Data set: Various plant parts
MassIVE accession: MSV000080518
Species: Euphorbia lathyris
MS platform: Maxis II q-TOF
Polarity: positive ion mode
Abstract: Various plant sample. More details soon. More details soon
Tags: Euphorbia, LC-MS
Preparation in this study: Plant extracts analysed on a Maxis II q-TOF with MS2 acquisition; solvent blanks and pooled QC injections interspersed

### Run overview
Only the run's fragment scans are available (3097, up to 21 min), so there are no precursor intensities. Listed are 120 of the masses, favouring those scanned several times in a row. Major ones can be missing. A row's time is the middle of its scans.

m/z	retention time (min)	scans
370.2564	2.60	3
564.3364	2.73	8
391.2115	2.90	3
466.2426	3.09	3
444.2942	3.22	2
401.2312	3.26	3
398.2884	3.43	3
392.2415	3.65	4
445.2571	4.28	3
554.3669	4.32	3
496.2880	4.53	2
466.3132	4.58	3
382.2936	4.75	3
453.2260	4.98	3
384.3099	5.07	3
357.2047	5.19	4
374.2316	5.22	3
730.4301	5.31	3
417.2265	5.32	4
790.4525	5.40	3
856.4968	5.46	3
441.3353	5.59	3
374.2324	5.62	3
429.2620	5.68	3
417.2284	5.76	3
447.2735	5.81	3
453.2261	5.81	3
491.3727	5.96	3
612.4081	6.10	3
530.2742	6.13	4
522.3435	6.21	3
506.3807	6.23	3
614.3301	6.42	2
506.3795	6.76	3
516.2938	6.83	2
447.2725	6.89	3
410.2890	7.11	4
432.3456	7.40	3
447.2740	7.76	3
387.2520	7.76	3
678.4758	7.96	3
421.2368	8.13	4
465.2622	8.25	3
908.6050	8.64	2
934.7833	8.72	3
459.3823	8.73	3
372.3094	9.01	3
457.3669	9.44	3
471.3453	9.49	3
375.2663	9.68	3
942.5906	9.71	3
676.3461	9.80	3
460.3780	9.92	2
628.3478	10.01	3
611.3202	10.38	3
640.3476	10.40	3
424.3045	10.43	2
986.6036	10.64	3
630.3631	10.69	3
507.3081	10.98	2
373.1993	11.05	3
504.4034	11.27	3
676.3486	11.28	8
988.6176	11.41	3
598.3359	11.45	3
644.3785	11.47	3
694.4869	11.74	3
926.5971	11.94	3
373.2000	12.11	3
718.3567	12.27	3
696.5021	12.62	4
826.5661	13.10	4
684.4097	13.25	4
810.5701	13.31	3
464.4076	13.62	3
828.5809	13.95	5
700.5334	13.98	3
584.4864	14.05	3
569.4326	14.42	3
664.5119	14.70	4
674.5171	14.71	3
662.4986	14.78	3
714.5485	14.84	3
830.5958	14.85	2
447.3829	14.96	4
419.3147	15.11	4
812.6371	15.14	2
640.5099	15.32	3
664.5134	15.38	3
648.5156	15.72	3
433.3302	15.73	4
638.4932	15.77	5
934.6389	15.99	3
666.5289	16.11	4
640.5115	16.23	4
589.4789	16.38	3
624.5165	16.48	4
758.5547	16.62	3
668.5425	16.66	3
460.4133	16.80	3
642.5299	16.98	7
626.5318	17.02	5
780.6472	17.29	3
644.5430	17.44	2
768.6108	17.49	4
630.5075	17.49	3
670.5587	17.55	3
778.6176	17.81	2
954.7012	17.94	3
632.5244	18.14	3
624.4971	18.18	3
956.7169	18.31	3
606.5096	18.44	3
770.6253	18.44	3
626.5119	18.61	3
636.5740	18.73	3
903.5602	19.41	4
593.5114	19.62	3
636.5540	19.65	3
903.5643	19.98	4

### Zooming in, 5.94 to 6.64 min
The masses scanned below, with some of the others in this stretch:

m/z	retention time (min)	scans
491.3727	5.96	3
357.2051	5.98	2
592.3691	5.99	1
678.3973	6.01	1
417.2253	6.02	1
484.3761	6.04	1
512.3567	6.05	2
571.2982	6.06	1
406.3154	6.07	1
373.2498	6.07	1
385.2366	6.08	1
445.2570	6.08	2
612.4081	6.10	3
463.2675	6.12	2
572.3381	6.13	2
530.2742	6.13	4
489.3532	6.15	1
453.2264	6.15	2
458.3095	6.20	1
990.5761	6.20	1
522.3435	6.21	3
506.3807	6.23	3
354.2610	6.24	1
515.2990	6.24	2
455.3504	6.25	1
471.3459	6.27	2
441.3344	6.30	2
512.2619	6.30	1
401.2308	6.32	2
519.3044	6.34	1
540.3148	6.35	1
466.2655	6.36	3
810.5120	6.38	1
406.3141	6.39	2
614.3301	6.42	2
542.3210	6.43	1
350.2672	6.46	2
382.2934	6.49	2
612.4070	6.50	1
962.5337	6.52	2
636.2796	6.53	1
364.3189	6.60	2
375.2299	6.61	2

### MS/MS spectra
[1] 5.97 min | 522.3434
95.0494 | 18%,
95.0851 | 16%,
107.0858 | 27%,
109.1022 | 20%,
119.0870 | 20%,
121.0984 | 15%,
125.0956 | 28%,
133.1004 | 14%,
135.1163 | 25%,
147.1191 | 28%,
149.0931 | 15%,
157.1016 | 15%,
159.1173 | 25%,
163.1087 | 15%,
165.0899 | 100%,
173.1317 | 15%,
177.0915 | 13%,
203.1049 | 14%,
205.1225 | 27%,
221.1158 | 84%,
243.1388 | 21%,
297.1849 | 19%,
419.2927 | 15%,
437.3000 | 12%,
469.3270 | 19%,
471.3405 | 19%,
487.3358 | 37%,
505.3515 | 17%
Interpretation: Small ions: 173.1317 C13H17+, 135.1163 C10H15+, 107.0858 C8H11+, 95.0851 C7H11+, 95.0494 C6H7O+. No formula scored well. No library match.

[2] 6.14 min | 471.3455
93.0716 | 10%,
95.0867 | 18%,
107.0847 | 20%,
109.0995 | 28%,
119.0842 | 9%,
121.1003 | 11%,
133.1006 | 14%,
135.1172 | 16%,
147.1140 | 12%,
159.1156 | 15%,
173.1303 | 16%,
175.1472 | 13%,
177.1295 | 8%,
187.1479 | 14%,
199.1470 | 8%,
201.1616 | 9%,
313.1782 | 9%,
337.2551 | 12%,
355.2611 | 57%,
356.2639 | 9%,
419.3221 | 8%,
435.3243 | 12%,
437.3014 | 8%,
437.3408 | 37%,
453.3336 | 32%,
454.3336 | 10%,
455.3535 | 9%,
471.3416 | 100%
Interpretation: Composition C30H47O4+; not identified further.
Peaks: 107.0847 C8H11+; 109.0995 C8H13+; 119.0842 C9H11+; 159.1156 C12H15+; 175.1472 C13H19+; 187.1479 C14H19+; 199.1470 C15H19+; 201.1616 C15H21+; 313.1782 C20H25O3+; 355.2611 C24H35O2+; 435.3243 C30H43O2+ loss of 2 H2O; 437.3014 C29H41O3+; 453.3336 C30H45O3+ loss of H2O; 471.3416 C30H47O4+ precursor

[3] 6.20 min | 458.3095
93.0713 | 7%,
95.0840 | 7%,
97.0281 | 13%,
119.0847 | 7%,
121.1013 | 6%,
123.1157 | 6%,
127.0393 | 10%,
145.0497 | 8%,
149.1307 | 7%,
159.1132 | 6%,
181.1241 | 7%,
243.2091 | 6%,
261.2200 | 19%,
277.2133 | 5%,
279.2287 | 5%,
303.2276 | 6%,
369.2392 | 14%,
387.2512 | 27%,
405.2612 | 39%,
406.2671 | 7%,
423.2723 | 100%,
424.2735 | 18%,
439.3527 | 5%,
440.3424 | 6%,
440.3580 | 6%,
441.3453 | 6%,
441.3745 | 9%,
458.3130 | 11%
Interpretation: Ion C24H44NO7+, likely [M+NH4]+ of C24H40O7; structure open.
Peaks: 95.0840 C7H11+; 97.0281 C5H5O2+; 119.0847 C9H11+; 123.1157 C9H15+; 127.0393 C6H7O3+; 145.0497 C6H9O4+; 243.2091 C18H27+; 261.2200 C18H29O+; 277.2133 C18H29O2+; 279.2287 C18H31O2+; 369.2392 C24H33O3+; 387.2512 C24H35O4+; 405.2612 C24H37O5+ loss of 2 H2O + NH3; 423.2723 C24H39O6+ loss of H2O + NH3; 458.3130 C24H44NO7+ precursor

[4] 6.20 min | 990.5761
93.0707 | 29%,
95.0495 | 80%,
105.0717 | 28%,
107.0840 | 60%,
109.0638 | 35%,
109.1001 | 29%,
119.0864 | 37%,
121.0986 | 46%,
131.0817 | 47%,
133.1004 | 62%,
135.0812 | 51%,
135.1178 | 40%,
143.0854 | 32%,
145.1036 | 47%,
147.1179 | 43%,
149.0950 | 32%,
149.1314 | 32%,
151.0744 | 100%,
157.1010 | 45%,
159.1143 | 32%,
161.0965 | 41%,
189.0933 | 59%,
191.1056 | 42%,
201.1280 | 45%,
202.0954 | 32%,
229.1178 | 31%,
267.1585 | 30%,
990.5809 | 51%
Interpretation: Small ions: 157.1010 C12H13+, 143.0854 C11H11+, 109.1001 C8H13+, 95.0495 C6H7O+. No formula scored well. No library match.

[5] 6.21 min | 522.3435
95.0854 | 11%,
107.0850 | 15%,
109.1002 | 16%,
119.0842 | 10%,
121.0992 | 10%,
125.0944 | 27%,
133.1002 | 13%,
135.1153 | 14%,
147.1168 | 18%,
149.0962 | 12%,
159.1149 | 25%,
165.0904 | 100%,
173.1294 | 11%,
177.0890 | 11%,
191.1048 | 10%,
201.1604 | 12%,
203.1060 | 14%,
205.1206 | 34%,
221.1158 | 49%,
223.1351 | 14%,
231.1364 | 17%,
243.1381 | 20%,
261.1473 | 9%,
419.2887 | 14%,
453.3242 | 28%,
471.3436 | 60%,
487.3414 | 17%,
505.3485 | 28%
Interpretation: Ion C29H48NO7+, likely [M+NH4]+ of C29H44O7; structure open.
Peaks: 95.0854 C7H11+; 107.0850 C8H11+; 109.1002 C8H13+; 119.0842 C9H11+; 125.0944 C8H13O+; 135.1153 C10H15+; 147.1168 C11H15+; 149.0962 C10H13O+; 159.1149 C12H15+; 165.0904 C10H13O2+; 177.0890 C11H13O2+; 191.1048 C12H15O2+; 203.1060 C13H15O2+; 205.1206 C13H17O2+; 221.1158 C13H17O3+; 223.1351 C16H17N+•; 231.1364 C15H19O2+; 243.1381 C16H19O2+; 261.1473 C16H21O3+

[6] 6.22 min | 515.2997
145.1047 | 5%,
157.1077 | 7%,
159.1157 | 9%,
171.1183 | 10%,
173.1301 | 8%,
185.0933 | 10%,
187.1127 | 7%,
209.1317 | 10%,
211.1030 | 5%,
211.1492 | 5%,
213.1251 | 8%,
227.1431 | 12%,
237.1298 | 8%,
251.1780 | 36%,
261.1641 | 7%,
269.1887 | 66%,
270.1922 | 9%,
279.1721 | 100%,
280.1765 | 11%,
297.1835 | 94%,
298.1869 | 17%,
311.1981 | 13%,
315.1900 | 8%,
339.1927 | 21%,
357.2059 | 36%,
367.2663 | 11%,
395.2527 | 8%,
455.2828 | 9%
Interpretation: Composition C30H43O7+; not identified further. Class: Prenol lipids.
Peaks: 159.1157 C12H15+; 209.1317 C16H17+; 213.1251 C15H17O+; 227.1431 C16H19O+; 251.1780 C19H23+; 269.1887 C19H25O+; 279.1721 C20H23O+; 297.1835 C20H25O2+; 311.1981 C21H27O2+; 339.1927 C22H27O3+; 357.2059 C22H29O4+

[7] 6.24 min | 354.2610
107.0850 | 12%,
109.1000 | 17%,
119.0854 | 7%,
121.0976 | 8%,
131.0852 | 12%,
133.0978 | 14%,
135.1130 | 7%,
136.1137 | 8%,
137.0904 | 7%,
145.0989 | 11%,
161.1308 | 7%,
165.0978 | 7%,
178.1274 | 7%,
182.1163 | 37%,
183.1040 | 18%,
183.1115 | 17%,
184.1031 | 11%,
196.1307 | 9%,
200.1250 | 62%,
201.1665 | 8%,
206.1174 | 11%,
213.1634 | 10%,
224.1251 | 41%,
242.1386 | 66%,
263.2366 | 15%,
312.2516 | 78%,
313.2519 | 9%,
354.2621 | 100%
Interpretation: Composition C20H36NO4+; not identified further. This scan alone may not settle the call.
Peaks: 107.0850 C8H11+; 109.1000 C8H13+; 119.0854 C9H11+; 131.0852 C10H11+; 182.1163 C10H16NO2+; 183.1040 C13H13N+•; 242.1386 C12H20NO4+; 263.2366 C18H31O+ loss of C2H5NO3; 312.2516 C18H34NO3+ loss of C2H2O; 354.2621 C20H36NO4+ precursor

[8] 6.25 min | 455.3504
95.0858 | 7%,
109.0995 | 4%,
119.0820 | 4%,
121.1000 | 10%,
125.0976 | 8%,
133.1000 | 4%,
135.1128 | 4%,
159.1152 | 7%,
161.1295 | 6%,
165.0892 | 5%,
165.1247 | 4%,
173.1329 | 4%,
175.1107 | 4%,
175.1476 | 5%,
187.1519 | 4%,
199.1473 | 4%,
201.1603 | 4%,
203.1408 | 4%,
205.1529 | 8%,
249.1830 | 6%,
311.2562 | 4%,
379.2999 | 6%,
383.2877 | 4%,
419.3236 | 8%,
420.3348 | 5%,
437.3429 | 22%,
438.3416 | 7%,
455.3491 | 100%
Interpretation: Composition C30H47O3+; not identified further.

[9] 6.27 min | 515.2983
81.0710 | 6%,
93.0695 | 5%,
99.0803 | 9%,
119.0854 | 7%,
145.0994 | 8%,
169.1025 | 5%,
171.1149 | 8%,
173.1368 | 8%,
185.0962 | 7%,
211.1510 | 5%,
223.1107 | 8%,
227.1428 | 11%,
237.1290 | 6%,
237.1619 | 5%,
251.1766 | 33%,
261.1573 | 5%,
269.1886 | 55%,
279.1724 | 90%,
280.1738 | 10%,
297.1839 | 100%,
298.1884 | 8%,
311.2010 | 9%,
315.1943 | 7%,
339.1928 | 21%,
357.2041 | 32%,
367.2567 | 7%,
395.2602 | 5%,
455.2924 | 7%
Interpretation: Composition C30H43O7+; not identified further. Class: Prenol lipids.
Peaks: 93.0695 C7H9+; 99.0803 C6H11O+; 119.0854 C9H11+; 145.0994 C11H13+; 171.1149 C13H15+; 185.0962 C13H13O+; 223.1107 C16H15O+; 227.1428 C16H19O+; 237.1619 C18H21+; 251.1766 C19H23+; 269.1886 C19H25O+; 279.1724 C20H23O+; 297.1839 C20H25O2+; 315.1943 C20H27O3+; 339.1928 C22H27O3+; 357.2041 C22H29O4+

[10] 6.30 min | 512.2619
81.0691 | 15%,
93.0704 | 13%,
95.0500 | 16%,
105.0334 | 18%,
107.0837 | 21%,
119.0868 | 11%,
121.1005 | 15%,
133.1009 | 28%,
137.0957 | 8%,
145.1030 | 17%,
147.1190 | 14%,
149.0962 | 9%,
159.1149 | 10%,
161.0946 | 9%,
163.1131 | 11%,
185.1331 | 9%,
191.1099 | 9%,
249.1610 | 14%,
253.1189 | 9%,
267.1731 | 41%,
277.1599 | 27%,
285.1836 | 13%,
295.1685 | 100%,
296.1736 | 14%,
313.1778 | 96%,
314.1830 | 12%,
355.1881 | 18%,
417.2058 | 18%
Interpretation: Ion C29H38NO7+, likely [M+NH4]+ of C29H34O7; structure open.
Peaks: 81.0691 C6H9+; 93.0704 C7H9+; 105.0334 C7H5O+; 137.0957 C9H13O+; 149.0962 C10H13O+; 159.1149 C12H15+; 161.0946 C11H13O+; 249.1610 C19H21+; 267.1731 C19H23O+; 285.1836 C19H25O2+; 295.1685 C20H23O2+; 313.1778 C20H25O3+; 355.1881 C22H27O4+; 417.2058 C27H29O4+

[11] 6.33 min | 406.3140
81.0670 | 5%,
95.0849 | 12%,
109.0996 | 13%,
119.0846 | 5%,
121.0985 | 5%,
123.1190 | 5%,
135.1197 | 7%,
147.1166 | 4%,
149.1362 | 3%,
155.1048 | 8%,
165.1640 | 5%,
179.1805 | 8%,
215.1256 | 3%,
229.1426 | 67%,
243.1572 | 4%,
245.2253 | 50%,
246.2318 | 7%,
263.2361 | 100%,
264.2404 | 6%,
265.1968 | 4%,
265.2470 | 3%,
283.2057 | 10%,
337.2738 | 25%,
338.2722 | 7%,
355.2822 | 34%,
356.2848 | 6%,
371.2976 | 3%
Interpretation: Ion C21H44NO6+, likely [M+NH4]+ of C21H40O6; structure open.
Peaks: 95.0849 C7H11+; 109.0996 C8H13+; 119.0846 C9H11+; 147.1166 C11H15+; 155.1048 C9H15O2+; 245.2253 C18H29+; 263.2361 C18H31O+

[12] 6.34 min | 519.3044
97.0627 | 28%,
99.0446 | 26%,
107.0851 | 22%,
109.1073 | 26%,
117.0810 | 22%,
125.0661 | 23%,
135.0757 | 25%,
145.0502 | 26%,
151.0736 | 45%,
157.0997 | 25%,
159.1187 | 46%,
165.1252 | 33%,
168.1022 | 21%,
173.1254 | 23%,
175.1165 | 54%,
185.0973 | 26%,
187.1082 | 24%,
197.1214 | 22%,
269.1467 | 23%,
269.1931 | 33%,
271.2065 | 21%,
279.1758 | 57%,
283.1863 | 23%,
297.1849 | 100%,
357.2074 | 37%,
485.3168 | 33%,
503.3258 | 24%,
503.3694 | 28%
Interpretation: Mass differences fit H2S to 485.3168. Small ions: 157.0997 C12H13+, 107.0851 C8H11+. No formula scored well. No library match.

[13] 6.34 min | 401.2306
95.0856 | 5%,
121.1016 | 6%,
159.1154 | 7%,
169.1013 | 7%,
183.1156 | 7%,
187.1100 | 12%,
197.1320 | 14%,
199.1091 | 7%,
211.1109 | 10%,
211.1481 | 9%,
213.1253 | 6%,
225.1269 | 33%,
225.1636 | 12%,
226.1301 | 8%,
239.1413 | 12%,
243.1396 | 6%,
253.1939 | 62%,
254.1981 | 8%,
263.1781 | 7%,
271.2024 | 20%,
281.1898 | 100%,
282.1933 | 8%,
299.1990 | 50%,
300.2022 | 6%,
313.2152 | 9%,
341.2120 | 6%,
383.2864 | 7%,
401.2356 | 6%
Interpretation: Composition C24H33O5+; not identified further.
Peaks: 95.0856 C7H11+; 159.1154 C12H15+; 169.1013 C13H13+; 183.1156 C14H15+; 187.1100 C13H15O+; 197.1320 C15H17+; 211.1109 C15H15O+; 211.1481 C16H19+; 213.1253 C15H17O+; 225.1269 C16H17O+; 225.1636 C17H21+; 239.1413 C17H19O+; 253.1939 C19H25+; 263.1781 C20H23+; 271.2024 C19H27O+; 281.1898 C20H25O+; 299.1990 C20H27O2+; 313.2152 C21H29O2+ loss of C3H4O3

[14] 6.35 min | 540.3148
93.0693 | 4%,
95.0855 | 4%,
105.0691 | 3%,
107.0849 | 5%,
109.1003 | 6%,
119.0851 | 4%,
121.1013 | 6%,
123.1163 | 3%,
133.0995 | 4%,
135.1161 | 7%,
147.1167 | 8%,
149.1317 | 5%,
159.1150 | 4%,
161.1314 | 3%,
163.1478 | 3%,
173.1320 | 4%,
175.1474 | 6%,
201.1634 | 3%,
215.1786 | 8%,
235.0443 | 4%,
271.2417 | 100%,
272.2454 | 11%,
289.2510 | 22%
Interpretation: Ion formula probably C28H46NO9+.
Peaks: 107.0849 C8H11+; 109.1003 C8H13+; 135.1161 C10H15+; 147.1167 C11H15+; 175.1474 C13H19+; 215.1786 C16H23+; 271.2417 C20H31+; 289.2510 C20H33O+

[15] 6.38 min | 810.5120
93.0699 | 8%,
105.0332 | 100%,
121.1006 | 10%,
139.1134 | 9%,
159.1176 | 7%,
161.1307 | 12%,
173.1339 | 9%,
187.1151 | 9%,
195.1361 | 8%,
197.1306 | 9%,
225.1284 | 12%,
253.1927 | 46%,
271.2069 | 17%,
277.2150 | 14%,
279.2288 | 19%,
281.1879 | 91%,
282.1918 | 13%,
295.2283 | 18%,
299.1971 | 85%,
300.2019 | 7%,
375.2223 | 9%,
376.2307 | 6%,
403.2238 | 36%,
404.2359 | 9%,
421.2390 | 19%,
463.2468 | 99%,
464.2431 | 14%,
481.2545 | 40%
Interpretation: Small ions: 93.0699 C7H9+. No formula scored well. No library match.

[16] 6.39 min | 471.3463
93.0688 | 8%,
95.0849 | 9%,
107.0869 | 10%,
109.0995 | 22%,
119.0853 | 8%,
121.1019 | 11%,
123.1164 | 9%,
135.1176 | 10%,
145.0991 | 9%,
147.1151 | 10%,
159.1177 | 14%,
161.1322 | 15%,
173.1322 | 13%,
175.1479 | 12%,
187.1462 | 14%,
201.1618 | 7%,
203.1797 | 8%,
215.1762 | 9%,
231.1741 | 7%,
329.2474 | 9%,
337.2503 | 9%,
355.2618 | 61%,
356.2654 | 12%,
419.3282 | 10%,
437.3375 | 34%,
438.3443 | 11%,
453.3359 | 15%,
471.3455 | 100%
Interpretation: Composition C30H47O4+; not identified further.
Peaks: 93.0688 C7H9+; 95.0849 C7H11+; 109.0995 C8H13+; 119.0853 C9H11+; 123.1164 C9H15+; 147.1151 C11H15+; 173.1322 C13H17+; 175.1479 C13H19+; 187.1462 C14H19+; 201.1618 C15H21+; 231.1741 C16H23O+; 329.2474 C22H33O2+; 337.2503 C24H33O+; 355.2618 C24H35O2+; 453.3359 C30H45O3+ loss of H2O; 471.3455 C30H47O4+ precursor

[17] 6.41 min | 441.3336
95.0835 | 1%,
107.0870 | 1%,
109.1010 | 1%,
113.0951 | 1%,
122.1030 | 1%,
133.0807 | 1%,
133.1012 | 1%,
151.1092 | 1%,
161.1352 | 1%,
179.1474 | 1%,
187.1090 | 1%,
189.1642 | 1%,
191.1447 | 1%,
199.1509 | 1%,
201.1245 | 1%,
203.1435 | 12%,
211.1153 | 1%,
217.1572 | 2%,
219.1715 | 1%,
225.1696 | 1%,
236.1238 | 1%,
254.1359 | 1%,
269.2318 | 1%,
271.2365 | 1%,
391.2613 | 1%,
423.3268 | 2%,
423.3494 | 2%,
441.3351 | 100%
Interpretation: Ion formula probably C29H45O3+. This scan alone may not settle the call.

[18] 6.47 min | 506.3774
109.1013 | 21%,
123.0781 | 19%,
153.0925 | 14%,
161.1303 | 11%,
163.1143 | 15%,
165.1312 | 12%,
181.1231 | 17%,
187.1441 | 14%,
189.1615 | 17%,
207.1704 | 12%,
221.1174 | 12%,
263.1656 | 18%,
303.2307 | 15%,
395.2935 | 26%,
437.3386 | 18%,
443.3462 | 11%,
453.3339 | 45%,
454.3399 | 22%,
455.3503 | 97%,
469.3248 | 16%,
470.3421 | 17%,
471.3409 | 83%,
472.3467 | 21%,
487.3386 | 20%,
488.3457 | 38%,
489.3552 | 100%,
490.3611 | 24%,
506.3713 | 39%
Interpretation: Ion C30H52NO5+, likely [M+NH4]+ of C30H48O5; structure open.

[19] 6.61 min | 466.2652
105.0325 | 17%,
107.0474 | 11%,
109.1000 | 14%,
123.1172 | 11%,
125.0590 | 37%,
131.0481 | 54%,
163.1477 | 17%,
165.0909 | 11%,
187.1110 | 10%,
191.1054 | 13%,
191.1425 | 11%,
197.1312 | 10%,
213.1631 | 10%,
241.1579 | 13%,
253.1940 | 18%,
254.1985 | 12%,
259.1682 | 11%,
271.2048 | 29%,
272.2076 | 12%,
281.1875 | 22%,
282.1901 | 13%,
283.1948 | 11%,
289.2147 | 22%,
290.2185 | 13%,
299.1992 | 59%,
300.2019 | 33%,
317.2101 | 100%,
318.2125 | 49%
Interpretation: Small ions: 165.0909 C10H13O2+, 163.1477 C12H19+, 109.1000 C8H13+. No formula scored well. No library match.

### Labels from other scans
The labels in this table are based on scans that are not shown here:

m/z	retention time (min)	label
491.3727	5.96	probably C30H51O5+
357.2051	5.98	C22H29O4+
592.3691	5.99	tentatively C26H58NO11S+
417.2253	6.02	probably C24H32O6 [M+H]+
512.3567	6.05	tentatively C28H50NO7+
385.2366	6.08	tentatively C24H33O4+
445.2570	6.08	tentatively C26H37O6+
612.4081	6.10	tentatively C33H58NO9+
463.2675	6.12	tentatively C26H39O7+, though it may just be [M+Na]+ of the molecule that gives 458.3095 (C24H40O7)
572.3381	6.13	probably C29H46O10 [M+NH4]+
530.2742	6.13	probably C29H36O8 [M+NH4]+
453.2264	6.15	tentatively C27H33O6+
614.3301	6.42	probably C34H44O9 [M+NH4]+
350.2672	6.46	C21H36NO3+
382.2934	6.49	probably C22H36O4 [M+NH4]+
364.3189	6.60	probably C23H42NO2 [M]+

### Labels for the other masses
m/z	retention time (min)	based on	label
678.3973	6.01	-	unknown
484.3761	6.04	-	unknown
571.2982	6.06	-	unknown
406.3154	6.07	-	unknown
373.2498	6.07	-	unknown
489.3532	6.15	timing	probably [M+H]+ of the molecule that gives 506.3807 (C30H48O5)
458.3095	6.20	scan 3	probably C24H40O7 [M+NH4]+
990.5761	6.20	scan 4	unknown
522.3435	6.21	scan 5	probably C29H44O7 [M+NH4]+
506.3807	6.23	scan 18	probably C30H48O5 [M+NH4]+
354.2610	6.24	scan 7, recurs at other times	probably C20H36NO4+ (perhaps background, or a peak's tail)
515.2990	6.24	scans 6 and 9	C30H43O7+
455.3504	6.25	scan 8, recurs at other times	probably C30H47O3+ (perhaps background, or a peak's tail)
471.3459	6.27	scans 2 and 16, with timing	probably [M+H-H2O]+ of the molecule that gives 506.3807 (C30H48O5)
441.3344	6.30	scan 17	tentatively C29H45O3+
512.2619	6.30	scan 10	probably C29H34O7 [M+NH4]+
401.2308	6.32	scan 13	C24H33O5+
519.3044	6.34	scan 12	unknown
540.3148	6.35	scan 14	tentatively C28H46NO9+
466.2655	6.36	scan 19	unknown
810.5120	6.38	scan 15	unknown
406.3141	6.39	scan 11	probably C21H40O6 [M+NH4]+
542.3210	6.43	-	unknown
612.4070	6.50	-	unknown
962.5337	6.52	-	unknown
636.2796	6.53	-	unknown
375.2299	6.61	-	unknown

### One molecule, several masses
- At 6.23 min, 3 masses probably come from one molecule, C30H48O5: 506.3807 [M+NH4]+, 489.3532 [M+H]+ and 471.3459 [M+H-H2O]+.